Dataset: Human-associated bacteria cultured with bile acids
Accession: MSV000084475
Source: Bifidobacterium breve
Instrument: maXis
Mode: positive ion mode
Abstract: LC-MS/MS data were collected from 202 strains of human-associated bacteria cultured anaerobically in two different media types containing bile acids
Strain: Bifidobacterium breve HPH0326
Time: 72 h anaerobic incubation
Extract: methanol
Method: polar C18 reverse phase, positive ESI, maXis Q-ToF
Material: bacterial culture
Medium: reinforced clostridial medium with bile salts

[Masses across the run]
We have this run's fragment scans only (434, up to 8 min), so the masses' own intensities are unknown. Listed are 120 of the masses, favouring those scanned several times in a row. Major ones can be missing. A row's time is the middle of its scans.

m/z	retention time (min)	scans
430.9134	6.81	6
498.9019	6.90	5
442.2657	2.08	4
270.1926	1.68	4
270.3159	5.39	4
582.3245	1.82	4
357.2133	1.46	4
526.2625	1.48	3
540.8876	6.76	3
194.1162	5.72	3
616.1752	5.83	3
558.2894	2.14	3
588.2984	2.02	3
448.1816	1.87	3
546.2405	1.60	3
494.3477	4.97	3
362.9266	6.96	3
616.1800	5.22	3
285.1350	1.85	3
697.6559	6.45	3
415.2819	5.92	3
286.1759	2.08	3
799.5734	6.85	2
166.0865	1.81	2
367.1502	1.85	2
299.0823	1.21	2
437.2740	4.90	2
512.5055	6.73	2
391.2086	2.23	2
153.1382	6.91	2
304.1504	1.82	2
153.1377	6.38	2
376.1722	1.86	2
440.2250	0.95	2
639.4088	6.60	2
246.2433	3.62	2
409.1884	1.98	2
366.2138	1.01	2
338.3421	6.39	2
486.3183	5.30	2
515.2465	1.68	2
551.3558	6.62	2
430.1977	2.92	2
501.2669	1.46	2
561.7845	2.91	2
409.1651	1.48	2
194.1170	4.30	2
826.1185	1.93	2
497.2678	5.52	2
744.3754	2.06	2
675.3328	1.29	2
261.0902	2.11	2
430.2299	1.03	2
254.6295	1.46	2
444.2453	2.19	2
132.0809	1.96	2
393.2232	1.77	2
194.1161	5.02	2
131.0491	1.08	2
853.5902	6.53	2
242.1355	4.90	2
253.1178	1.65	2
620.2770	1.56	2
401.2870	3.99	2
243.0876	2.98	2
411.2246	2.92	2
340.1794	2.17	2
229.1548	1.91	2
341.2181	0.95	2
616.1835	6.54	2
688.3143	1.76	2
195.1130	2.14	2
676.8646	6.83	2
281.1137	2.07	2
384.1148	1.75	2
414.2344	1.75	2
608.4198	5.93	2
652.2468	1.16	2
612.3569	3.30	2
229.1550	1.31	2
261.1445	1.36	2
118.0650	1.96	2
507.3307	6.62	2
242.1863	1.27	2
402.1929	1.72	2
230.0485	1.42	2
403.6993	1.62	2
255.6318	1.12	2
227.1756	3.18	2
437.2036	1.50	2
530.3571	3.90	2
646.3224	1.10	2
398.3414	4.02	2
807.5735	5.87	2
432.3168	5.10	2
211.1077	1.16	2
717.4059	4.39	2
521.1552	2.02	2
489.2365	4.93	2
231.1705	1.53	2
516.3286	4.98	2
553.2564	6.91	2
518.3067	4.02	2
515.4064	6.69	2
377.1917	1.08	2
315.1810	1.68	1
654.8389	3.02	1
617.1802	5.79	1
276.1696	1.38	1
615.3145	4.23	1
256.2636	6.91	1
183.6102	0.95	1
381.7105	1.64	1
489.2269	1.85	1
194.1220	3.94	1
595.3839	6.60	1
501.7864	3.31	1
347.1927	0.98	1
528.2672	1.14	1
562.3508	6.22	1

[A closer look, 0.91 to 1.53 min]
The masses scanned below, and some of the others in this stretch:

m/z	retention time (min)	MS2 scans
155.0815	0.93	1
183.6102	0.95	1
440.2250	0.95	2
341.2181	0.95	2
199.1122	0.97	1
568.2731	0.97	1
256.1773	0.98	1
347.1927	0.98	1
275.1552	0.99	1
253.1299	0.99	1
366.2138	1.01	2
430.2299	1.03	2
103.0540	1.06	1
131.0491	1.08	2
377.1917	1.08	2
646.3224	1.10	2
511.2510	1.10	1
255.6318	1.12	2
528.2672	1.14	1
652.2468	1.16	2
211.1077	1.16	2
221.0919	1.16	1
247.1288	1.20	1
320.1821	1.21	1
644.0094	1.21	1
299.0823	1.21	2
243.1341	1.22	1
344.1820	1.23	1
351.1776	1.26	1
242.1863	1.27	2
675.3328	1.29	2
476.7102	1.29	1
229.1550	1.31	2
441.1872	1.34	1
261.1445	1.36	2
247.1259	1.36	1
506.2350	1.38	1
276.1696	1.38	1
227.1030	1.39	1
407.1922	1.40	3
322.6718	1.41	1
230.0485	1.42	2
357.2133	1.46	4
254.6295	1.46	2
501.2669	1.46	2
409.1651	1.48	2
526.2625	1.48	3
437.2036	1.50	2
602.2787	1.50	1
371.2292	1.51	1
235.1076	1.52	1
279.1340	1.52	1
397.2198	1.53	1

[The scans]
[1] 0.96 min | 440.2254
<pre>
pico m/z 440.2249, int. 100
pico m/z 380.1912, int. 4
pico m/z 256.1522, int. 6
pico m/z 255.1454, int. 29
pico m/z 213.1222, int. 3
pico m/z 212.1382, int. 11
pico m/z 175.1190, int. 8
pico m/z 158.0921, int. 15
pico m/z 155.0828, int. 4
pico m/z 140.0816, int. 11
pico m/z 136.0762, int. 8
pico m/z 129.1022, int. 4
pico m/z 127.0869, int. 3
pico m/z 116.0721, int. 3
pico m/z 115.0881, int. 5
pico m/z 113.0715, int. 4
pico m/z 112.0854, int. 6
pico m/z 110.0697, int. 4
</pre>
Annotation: Likely formula C18H29N7O6 ([M+H]+, ion C18H30N7O6+).
Possible structures for C18H29N7O6 [M+H]+ (probability):
N=C(N)NCCCC(NC(=O)C1CCCN1C(=O)CNC(=O)C1CCC(=O)N1)C(=O)O (in silico), p=0.16
not listed, p=0.84
Fragment ions:
440.2249: C18H30N7O6+ precursor
380.1912: C17H26N5O5+
256.1522: C9H18N7O2+
255.1454: C11H19N4O3+
175.1190: C6H15N4O2+
158.0921: C6H12N3O2+
140.0816: C6H10N3O+
136.0762: C8H10NO+
129.1022: C6H13N2O+
127.0869: C6H11N2O+
113.0715: C5H9N2O+

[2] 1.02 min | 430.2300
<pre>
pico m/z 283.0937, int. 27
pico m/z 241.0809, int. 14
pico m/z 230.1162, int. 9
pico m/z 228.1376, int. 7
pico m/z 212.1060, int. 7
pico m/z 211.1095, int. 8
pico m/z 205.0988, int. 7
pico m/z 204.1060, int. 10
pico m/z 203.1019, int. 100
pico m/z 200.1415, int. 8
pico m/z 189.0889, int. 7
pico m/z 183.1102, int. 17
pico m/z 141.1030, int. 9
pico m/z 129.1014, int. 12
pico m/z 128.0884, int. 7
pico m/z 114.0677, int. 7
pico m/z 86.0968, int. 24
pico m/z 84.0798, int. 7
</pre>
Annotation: Likely formula C18H31N5O7 ([M+H]+, ion C18H32N5O7+).
Fragment ions:
283.0937: C12H15N2O6+
241.0809: C10H13N2O5+
228.1376: C15H18NO+
212.1060: C14H14NO+
203.1019: C8H15N2O4+
141.1030: C7H13N2O+
129.1014: C6H13N2O+
86.0968: C5H12N+

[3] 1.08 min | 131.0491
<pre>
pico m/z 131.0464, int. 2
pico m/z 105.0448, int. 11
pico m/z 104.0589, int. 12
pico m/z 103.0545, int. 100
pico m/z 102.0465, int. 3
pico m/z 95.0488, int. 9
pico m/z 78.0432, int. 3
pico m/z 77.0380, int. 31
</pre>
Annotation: Ion formula C9H7O+; adduct and structure open.
Fragment ions:
103.0545: C8H7+
77.0380: C6H5+

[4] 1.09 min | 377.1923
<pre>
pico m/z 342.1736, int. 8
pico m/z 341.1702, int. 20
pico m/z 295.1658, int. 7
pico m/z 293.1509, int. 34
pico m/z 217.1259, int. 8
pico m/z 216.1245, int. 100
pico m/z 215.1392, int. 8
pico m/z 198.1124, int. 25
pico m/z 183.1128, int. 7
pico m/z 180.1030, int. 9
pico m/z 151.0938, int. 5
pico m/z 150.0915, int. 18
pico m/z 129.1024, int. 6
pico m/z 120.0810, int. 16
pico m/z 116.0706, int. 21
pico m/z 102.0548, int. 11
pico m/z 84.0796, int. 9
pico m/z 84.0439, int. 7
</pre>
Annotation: Likely formula C16H28N2O8 ([M+H]+, ion C16H29N2O8+).
Fragment ions:
341.1702: C16H25N2O6+
295.1658: C15H23N2O4+
293.1509: C15H21N2O4+
216.1245: C13H16N2O+•
215.1392: C10H19N2O3+
198.1124: C10H16NO3+
183.1128: C9H15N2O2+
150.0915: C9H12NO+
129.1024: C6H13N2O+
120.0810: C8H10N+
116.0706: C5H10NO2+
102.0548: C4H8NO2+
84.0439: C4H6NO+

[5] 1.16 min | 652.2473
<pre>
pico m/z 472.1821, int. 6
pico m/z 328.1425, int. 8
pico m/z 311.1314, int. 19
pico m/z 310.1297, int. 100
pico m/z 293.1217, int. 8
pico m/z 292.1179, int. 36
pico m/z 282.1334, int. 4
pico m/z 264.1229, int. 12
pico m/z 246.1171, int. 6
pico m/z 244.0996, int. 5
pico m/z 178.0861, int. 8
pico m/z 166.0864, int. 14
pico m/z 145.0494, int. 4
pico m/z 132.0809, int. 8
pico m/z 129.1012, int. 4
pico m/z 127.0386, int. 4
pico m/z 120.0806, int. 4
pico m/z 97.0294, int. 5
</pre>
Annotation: Likely formula C27H41NO17 ([M+H]+, ion C27H42NO17+).
Fragment ions:
472.1821: C21H30NO11+
310.1297: C15H20NO6+
292.1179: C15H18NO5+
264.1229: C14H18NO4+
178.0861: C10H12NO2+
166.0864: C9H12NO2+
145.0494: C6H9O4+
132.0809: C9H10N+
127.0386: C6H7O3+
97.0294: C5H5O2+

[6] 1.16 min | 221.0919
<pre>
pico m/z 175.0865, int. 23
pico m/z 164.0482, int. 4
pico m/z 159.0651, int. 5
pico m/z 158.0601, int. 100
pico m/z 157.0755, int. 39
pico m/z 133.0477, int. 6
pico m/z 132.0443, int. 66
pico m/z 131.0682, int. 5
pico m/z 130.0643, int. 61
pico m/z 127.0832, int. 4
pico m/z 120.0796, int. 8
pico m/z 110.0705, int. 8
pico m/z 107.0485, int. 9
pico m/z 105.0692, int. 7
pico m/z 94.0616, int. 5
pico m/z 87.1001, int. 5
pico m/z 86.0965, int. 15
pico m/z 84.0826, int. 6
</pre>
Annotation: [M+H]+ of C11H12N2O3; best candidate, uncertain: Oxindolylalanine, NC(CC1C(=O)Nc2ccccc21)C(=O)O.
Possible structures for C11H12N2O3 [M+H]+ (probability):
Oxindolylalanine, NC(CC1C(=O)Nc2ccccc21)C(=O)O, p=0.54
not listed, p=0.46
Fragment ions:
175.0865: C10H11N2O+
158.0601: C10H8NO+
157.0755: C10H9N2+
132.0443: C8H6NO+
130.0643: C9H8N+
107.0485: C7H7O+
105.0692: C8H9+

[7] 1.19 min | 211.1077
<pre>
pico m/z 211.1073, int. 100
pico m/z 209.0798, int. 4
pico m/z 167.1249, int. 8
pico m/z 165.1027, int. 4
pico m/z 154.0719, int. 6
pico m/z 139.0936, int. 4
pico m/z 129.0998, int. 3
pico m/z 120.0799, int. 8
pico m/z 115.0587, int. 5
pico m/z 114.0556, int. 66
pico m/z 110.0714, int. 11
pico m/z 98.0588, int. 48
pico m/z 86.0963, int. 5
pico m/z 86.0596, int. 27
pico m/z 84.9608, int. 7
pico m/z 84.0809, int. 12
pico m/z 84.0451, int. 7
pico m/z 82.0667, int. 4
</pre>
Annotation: Likely formula C10H14N2O3 ([M+H]+, ion C10H15N2O3+). This scan alone may not settle the call.
Possible structures for C10H14N2O3 [M+H]+ (probability):
Cyclic-Pro-hyp, O=C1C2CC(O)CN2C(=O)C2CCCN12, p=0.18
not listed, p=0.82
Fragment ions:
211.1073: C10H15N2O3+ precursor
165.1027: C9H13N2O+
120.0799: C8H10N+
114.0556: C5H8NO2+
86.0963: C5H12N+
86.0596: C4H8NO+
84.0809: C5H10N+
84.0451: C4H6NO+

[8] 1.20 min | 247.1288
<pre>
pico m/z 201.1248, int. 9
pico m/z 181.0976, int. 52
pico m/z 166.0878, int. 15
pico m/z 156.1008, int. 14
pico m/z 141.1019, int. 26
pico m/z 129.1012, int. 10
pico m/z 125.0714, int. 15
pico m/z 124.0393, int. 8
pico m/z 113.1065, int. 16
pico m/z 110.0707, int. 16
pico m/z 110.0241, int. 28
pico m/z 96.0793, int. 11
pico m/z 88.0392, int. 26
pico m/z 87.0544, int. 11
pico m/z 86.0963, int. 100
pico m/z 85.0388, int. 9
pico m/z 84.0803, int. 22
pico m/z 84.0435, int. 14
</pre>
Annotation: Likely aspartylleucine, CC(C)CC(NC(=O)C(N)CC(=O)O)C(=O)O or a close isomer (C10H18N2O5, [M+H]+). Class: Carboxylic acids and derivatives.
Possible structures for C10H18N2O5 [M+H]+ (probability):
aspartylleucine, CC(C)CC(NC(=O)C(N)CC(=O)O)C(=O)O, p=0.37
Asp-Ile, CCC(C)C(NC(=O)C(N)CC(=O)O)C(=O)O, p=0.04
not listed, p=0.59
Fragment ions:
181.0976: C9H13N2O2+
141.1019: C7H13N2O+
125.0714: C6H9N2O+
124.0393: C6H6NO2+
113.1065: C6H13N2+
110.0241: C5H4NO2+
88.0392: C3H6NO2+
87.0544: C3H7N2O+
86.0963: C5H12N+
85.0388: C3H5N2O+
84.0803: C5H10N+
84.0435: C4H6NO+

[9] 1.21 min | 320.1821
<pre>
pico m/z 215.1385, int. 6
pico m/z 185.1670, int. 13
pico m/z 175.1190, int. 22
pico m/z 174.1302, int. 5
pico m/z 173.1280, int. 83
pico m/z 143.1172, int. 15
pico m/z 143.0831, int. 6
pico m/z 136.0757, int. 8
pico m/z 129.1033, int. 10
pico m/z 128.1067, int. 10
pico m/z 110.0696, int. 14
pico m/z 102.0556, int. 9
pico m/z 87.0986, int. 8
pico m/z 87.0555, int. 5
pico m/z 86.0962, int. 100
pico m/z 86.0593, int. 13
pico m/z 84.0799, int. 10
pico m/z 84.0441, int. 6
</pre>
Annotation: Likely formula C13H25N3O6 ([M+H]+, ion C13H26N3O6+).
Fragment ions:
215.1385: C10H19N2O3+
173.1280: C8H17N2O2+
143.1172: C7H15N2O+
136.0757: C8H10NO+
128.1067: C7H14NO+
102.0556: C4H8NO2+
87.0555: C3H7N2O+
86.0962: C5H12N+
86.0593: C4H8NO+
84.0799: C5H10N+
84.0441: C4H6NO+

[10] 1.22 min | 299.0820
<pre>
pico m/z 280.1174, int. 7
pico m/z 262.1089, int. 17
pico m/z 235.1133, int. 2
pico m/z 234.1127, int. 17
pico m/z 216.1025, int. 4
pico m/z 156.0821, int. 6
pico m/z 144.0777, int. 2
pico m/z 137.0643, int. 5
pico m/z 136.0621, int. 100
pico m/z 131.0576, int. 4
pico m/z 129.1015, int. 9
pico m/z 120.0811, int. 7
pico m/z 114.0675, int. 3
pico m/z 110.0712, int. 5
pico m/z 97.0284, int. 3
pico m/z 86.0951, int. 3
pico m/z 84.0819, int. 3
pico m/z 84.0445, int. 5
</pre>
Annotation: Best ion formula, uncertain: C11H15N4O4S+. This spectrum alone may not be enough to confirm it.

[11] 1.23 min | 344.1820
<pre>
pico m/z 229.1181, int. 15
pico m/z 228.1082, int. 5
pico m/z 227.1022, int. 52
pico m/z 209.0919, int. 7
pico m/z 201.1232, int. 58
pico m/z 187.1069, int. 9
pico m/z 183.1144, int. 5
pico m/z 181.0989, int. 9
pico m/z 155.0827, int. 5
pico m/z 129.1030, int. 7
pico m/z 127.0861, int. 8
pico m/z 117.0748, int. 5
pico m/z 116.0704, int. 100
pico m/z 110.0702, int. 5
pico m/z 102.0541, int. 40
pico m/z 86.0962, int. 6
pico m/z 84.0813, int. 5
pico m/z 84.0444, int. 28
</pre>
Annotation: Best ion formula, uncertain: C15H26N3O6+.
Fragment ions:
229.1181: C10H17N2O4+
227.1022: C10H15N2O4+
209.0919: C10H13N2O3+
201.1232: C9H17N2O3+
187.1069: C8H15N2O3+
129.1030: C6H13N2O+
127.0861: C6H11N2O+
116.0704: C5H10NO2+
102.0541: C4H8NO2+
86.0962: C5H12N+
84.0813: C5H10N+
84.0444: C4H6NO+

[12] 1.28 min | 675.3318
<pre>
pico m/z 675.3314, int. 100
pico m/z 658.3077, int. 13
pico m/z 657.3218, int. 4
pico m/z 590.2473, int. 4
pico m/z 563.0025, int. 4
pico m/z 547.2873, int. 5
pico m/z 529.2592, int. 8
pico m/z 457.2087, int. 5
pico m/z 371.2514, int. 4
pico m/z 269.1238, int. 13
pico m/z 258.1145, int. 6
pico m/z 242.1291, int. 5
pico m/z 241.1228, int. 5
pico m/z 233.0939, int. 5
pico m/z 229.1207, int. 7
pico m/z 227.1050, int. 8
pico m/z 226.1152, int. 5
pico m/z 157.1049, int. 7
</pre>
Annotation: Likely formula C27H46N8O12 ([M+H]+, ion C27H47N8O12+). This scan alone may not settle the call.
Possible structures for C27H46N8O12 [M+H]+ (probability):
CC(C)CC(NC(=O)C(CCC(=O)O)NC(=O)C(N)CCCN=C(N)N)C(=O)NC(CCC(=O)O)C(=O)NC(CCC(=O)O)C(=O)O, p=0.12
CCC(C)C(NC(=O)C(CCC(=O)O)NC(=O)C(N)CCCNC(=N)N)C(=O)NC(CCC(=O)O)C(=O)NC(CCC(=O)O)C(=O)O (in silico), p=0.03
not listed, p=0.85
Fragment ions:
675.3314: C27H47N8O12+ precursor
658.3077: C27H44N7O12+
657.3218: C27H45N8O11+
242.1291: C14H16N3O+
241.1228: C16H17O2+
226.1152: C5H16N5O5+

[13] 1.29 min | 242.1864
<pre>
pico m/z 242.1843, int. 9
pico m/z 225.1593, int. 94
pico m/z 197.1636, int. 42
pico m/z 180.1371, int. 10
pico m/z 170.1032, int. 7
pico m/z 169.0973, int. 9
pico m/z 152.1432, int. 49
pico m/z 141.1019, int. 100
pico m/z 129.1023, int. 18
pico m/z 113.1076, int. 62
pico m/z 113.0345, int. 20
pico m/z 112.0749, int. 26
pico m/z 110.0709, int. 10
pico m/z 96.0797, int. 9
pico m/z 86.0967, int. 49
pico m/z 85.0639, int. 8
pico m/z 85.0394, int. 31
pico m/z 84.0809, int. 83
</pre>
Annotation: Likely formula C12H23N3O2 ([M+H]+, ion C12H24N3O2+).
Possible structures for C12H23N3O2 [M+H]+ (probability):
3-(4-aminobutyl)-6-(2-methylpropyl)piperazine-2,5-dione, CC(C)CC1NC(=O)C(CCCCN)NC1=O, p=0.27
3-(4-aminobutyl)-6-[(2S)-butan-2-yl]piperazine-2,5-dione, CCC(C)C1NC(=O)C(CCCCN)NC1=O (in silico), p=0.08
not listed, p=0.65
Fragment ions:
242.1843: C12H24N3O2+ precursor
225.1593: C12H21N2O2+
169.0973: C8H13N2O2+
152.1432: C10H18N+
141.1019: C7H13N2O+
129.1023: C6H13N2O+
113.1076: C6H13N2+
113.0345: C4H5N2O2+
112.0749: C6H10NO+
110.0709: C5H8N3+
86.0967: C5H12N+
85.0639: C5H9O+
85.0394: C3H5N2O+
84.0809: C5H10N+

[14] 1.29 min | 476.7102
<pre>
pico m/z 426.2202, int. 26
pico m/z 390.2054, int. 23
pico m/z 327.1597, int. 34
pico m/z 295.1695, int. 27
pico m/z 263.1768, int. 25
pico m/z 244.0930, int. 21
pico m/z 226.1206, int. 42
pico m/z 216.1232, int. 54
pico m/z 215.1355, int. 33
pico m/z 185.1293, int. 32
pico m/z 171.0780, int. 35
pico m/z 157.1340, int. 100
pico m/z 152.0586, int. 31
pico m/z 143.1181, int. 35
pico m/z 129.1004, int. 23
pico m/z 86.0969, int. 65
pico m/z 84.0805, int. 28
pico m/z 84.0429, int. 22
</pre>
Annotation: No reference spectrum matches. Formula: undetermined. By mass alone: 157.1340 C8H17N2O+, 143.1181 C7H15N2O+, 86.0969 C5H12N+, 84.0805 C5H10N+. Often a marker: 86.0969 (leucine or isoleucine immonium), 84.0805 (lysine or pipecolate immonium); isomers are possible.

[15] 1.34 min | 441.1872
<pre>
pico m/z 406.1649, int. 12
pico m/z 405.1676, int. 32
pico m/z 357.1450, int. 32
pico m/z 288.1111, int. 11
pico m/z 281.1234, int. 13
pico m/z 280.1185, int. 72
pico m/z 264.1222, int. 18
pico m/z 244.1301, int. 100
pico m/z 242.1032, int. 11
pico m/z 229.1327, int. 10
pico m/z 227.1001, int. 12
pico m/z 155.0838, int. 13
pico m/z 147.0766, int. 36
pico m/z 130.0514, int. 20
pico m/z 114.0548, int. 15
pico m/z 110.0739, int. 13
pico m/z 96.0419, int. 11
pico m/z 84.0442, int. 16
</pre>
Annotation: Best ion formula, uncertain: C20H29N2O9+.
Possible structures for C20H28N2O9 [M+H]+ (probability):
O=C(CNC(Cc1ccc(O)cc1)C(=O)N1CCCC1C(=O)O)C(O)C(O)C(O)CO (in silico), p=0.12
not listed, p=0.88
Fragment ions:
405.1676: C20H25N2O7+
357.1450: C19H21N2O5+
288.1111: C15H16N2O4+•
280.1185: C14H18NO5+
264.1222: C14H18NO4+
242.1032: C11H16NO5+
229.1327: C14H17N2O+
147.0766: C5H11N2O3+
114.0548: C5H8NO2+
84.0442: C4H6NO+

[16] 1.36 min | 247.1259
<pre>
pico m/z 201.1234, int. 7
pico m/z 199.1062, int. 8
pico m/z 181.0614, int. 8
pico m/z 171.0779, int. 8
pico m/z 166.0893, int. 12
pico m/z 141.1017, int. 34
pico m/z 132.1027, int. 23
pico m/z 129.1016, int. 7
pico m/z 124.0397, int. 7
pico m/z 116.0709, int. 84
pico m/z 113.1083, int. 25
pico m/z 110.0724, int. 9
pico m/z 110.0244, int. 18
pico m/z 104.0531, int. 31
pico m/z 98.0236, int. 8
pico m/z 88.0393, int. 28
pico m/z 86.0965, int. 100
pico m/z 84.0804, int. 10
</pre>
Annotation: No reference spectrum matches. Formula: undetermined. By mass alone: 132.1027 C6H14NO2+, 86.0965 C5H12N+, 84.0804 C5H10N+. Often a marker: 86.0965 (leucine or isoleucine immonium); isomers are possible.

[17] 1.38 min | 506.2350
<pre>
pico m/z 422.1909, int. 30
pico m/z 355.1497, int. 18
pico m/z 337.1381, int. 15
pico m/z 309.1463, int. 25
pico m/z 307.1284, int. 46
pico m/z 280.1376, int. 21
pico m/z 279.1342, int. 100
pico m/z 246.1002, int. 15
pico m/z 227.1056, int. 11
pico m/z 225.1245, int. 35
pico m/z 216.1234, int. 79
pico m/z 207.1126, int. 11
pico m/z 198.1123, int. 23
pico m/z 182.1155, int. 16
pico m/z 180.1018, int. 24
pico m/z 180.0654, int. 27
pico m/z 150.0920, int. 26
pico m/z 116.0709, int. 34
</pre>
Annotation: Likely formula C21H35N3O11 ([M+H]+, ion C21H36N3O11+).
Possible structures for C21H35N3O11 [M+H]+ (probability):
CC(C)C(NCC(=O)C(O)C(O)C(O)CO)C(=O)NC(CCC(=O)O)C(=O)N1CCCC1C(=O)O (in silico), p=0.13
not listed, p=0.87
Fragment ions:
422.1909: C20H28N3O7+
355.1497: C16H23N2O7+
279.1342: C14H19N2O4+
246.1002: C13H14N2O3+•
227.1056: C15H15O2+
225.1245: C11H17N2O3+
216.1234: C10H18NO4+
207.1126: C11H15N2O2+
198.1123: C10H16NO3+
180.1018: C10H14NO2+
180.0654: C9H10NO3+
150.0920: C9H12NO+
116.0709: C5H10NO2+

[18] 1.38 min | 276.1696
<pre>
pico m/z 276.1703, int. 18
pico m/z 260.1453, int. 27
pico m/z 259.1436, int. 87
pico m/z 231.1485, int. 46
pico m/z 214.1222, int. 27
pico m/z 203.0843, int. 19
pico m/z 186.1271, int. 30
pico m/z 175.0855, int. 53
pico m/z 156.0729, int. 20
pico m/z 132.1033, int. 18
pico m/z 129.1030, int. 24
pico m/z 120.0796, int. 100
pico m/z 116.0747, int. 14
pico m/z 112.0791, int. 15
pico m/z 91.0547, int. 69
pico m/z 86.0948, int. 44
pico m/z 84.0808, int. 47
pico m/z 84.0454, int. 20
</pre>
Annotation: Ion formula C15H22N3O2+; adduct and structure open. This scan alone may not settle the call.

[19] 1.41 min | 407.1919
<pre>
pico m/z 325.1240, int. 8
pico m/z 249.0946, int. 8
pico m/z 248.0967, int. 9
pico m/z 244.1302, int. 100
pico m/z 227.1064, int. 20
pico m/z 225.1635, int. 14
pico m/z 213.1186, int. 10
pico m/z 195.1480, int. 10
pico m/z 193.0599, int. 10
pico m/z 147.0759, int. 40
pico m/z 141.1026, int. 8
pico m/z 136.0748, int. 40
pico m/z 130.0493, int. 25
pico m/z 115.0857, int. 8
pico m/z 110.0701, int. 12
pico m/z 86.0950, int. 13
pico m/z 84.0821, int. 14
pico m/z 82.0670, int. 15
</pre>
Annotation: Best ion formula, uncertain: C19H27N4O6+.
Possible structures for C19H26N4O6 [M+H]+ (probability):
Tyr-Pro-Gln, NC(=O)CCC(NC(=O)C1CCCN1C(=O)C(N)Cc1ccc(O)cc1)C(=O)O, p=0.32
not listed, p=0.68
Fragment ions:
227.1064: C15H15O2+
225.1635: C17H21+
213.1186: C5H17N4O5+
195.1480: C11H19N2O+
193.0599: C9H9N2O3+
147.0759: C5H11N2O3+
141.1026: C7H13N2O+
136.0748: C8H10NO+
130.0493: C5H8NO3+
115.0857: C5H11N2O+

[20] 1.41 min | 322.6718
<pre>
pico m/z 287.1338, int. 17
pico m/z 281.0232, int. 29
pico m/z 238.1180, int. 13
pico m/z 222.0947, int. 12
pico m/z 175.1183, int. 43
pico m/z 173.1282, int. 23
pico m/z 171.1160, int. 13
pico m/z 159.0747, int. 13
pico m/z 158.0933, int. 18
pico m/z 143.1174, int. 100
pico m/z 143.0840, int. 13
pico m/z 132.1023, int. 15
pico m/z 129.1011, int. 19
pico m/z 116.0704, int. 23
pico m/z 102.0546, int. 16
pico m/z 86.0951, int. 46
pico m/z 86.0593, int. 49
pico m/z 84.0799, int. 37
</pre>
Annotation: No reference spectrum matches. Formula: undetermined. By mass alone: 116.0704 C5H10NO2+, 102.0546 C4H8NO2+, 86.0593 C4H8NO+, 84.0799 C5H10N+. Often a marker: 84.0799 (lysine or pipecolate immonium); isomers are possible.

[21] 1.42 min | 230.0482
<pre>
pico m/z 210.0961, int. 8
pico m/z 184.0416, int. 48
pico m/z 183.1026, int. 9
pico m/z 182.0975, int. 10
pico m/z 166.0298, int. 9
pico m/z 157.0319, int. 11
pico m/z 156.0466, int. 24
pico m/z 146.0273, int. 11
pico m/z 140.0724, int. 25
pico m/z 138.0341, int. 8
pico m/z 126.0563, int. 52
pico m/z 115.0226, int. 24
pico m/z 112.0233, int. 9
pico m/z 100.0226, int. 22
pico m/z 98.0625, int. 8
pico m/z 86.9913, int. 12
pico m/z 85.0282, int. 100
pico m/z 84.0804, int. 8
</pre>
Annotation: Best ion formula, uncertain: C9H12NO4S+.
Fragment ions:
184.0416: C8H10NO2S+
157.0319: C7H9O2S+
146.0273: C5H8NO2S+
85.0282: C4H5O2+
84.0804: C5H10N+

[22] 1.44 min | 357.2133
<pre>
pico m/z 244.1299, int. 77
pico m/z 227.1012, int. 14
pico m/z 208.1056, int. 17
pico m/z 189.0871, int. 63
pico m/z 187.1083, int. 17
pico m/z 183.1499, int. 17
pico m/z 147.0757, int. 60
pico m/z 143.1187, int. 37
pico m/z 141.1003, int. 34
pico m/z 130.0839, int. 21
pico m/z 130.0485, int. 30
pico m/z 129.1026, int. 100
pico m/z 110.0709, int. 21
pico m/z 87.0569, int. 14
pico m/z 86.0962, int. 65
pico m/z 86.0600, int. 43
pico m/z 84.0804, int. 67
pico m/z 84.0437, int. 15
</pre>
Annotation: Likely formula C16H28N4O5 ([M+H]+, ion C16H29N4O5+).
Possible structures for C16H28N4O5 [M+H]+ (probability):
Leu-Pro-Gln, CC(C)CC(N)C(=O)N1CCCC1C(=O)NC(CCC(N)=O)C(=O)O, p=0.18
Ile-Pro-Gln, CCC(C)C(N)C(=O)N1CCCC1C(=O)NC(CCC(N)=O)C(=O)O, p=0.15
not listed, p=0.67
Fragment ions:
244.1299: C10H18N3O4+
227.1012: C10H15N2O4+
189.0871: C7H13N2O4+
187.1083: C8H15N2O3+
183.1499: C10H19N2O+
147.0757: C5H11N2O3+
143.1187: C7H15N2O+
129.1026: C6H13N2O+
110.0709: C5H8N3+
86.0962: C5H12N+
86.0600: C4H8NO+
84.0804: C5H10N+
84.0437: C4H6NO+

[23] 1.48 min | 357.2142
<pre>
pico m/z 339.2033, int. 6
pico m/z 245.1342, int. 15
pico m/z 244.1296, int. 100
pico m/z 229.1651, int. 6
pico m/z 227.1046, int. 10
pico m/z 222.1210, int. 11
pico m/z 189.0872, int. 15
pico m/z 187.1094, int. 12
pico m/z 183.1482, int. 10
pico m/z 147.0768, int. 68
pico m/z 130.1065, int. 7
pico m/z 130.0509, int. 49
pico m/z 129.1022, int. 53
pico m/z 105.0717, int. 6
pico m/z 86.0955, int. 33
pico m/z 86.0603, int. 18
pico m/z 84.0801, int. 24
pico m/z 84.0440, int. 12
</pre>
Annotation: Likely formula C16H28N4O5 ([M+H]+, ion C16H29N4O5+).
Possible structures for C16H28N4O5 [M+H]+ (probability):
Leu-Pro-Gln, CC(C)CC(N)C(=O)N1CCCC1C(=O)NC(CCC(N)=O)C(=O)O, p=0.19
Ile-Pro-Gln, CCC(C)C(N)C(=O)N1CCCC1C(=O)NC(CCC(N)=O)C(=O)O, p=0.15
not listed, p=0.66
Fragment ions:
339.2033: C16H27N4O4+
244.1296: C10H18N3O4+
229.1651: C10H21N4O2+
189.0872: C7H13N2O4+
187.1094: C11H13N3+•
183.1482: C10H19N2O+
147.0768: C5H11N2O3+
129.1022: C6H13N2O+
86.0955: C5H12N+
86.0603: C4H8NO+
84.0801: C5H10N+
84.0440: C4H6NO+

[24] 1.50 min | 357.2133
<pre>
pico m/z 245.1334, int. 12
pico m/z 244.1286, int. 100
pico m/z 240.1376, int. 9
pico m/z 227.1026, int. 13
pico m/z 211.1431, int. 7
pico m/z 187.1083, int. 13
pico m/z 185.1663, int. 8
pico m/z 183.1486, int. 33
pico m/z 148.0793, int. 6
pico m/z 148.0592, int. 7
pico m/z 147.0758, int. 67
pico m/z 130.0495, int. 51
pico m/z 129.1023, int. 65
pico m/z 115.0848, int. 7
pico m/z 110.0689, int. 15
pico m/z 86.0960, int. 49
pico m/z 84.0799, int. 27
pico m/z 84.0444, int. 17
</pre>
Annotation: Likely formula C16H28N4O5 ([M+H]+, ion C16H29N4O5+).
Possible structures for C16H28N4O5 [M+H]+ (probability):
Leu-Pro-Gln, CC(C)CC(N)C(=O)N1CCCC1C(=O)NC(CCC(N)=O)C(=O)O, p=0.19
Ile-Pro-Gln, CCC(C)C(N)C(=O)N1CCCC1C(=O)NC(CCC(N)=O)C(=O)O, p=0.15
not listed, p=0.66
Fragment ions:
244.1286: C10H18N3O4+
227.1026: C10H15N2O4+
211.1431: C11H19N2O2+
187.1083: C8H15N2O3+
183.1486: C10H19N2O+
147.0758: C5H11N2O3+
130.0495: C5H8NO3+
129.1023: C6H13N2O+
86.0960: C5H12N+
84.0799: C5H10N+
84.0444: C4H6NO+

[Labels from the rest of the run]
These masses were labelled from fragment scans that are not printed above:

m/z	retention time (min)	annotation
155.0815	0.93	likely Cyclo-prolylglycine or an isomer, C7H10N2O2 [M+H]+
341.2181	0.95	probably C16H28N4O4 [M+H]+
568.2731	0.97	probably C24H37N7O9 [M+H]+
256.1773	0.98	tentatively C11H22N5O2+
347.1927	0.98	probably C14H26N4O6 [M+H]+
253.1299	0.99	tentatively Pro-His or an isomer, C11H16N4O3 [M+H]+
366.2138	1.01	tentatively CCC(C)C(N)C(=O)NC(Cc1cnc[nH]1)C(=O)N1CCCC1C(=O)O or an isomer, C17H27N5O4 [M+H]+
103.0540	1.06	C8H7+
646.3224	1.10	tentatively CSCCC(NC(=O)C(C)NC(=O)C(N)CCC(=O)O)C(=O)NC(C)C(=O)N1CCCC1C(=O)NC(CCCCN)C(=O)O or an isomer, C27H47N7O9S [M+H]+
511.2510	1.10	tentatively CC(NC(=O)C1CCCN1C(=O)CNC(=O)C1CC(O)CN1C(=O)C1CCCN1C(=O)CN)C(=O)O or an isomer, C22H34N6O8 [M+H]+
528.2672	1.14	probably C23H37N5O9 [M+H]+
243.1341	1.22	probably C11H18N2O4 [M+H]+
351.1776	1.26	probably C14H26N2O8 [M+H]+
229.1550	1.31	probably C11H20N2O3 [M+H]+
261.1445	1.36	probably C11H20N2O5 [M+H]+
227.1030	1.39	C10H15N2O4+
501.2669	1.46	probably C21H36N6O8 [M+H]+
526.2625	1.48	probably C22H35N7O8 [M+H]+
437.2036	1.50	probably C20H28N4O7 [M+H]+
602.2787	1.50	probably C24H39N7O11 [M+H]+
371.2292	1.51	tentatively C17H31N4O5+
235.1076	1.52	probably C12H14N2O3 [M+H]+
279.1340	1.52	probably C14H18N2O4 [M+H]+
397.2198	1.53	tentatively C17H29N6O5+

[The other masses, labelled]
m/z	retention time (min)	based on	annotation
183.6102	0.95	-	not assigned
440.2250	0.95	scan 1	probably C18H29N7O6 [M+H]+
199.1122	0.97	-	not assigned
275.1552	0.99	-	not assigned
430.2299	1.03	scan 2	probably C18H31N5O7 [M+H]+
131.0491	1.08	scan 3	C9H7O+
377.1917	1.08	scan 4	probably C16H28N2O8 [M+H]+
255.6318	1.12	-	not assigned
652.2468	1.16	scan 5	probably C27H41NO17 [M+H]+
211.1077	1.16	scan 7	probably C10H14N2O3 [M+H]+
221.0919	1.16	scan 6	tentatively Oxindolylalanine, C11H12N2O3 [M+H]+
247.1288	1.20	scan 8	likely aspartylleucine or an isomer, C10H18N2O5 [M+H]+
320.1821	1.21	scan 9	probably C13H25N3O6 [M+H]+
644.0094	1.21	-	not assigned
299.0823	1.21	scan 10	tentatively C11H15N4O4S+
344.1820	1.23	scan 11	tentatively C15H26N3O6+
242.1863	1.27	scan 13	probably C12H23N3O2 [M+H]+
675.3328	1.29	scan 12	probably C27H46N8O12 [M+H]+
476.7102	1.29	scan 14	not assigned
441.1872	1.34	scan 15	tentatively C20H29N2O9+
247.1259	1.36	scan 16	not assigned
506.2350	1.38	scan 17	probably C21H35N3O11 [M+H]+
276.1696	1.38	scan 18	probably C15H22N3O2+
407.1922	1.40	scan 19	tentatively C19H27N4O6+
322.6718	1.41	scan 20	not assigned
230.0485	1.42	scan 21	tentatively C9H12NO4S+
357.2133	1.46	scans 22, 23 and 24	probably C16H28N4O5 [M+H]+
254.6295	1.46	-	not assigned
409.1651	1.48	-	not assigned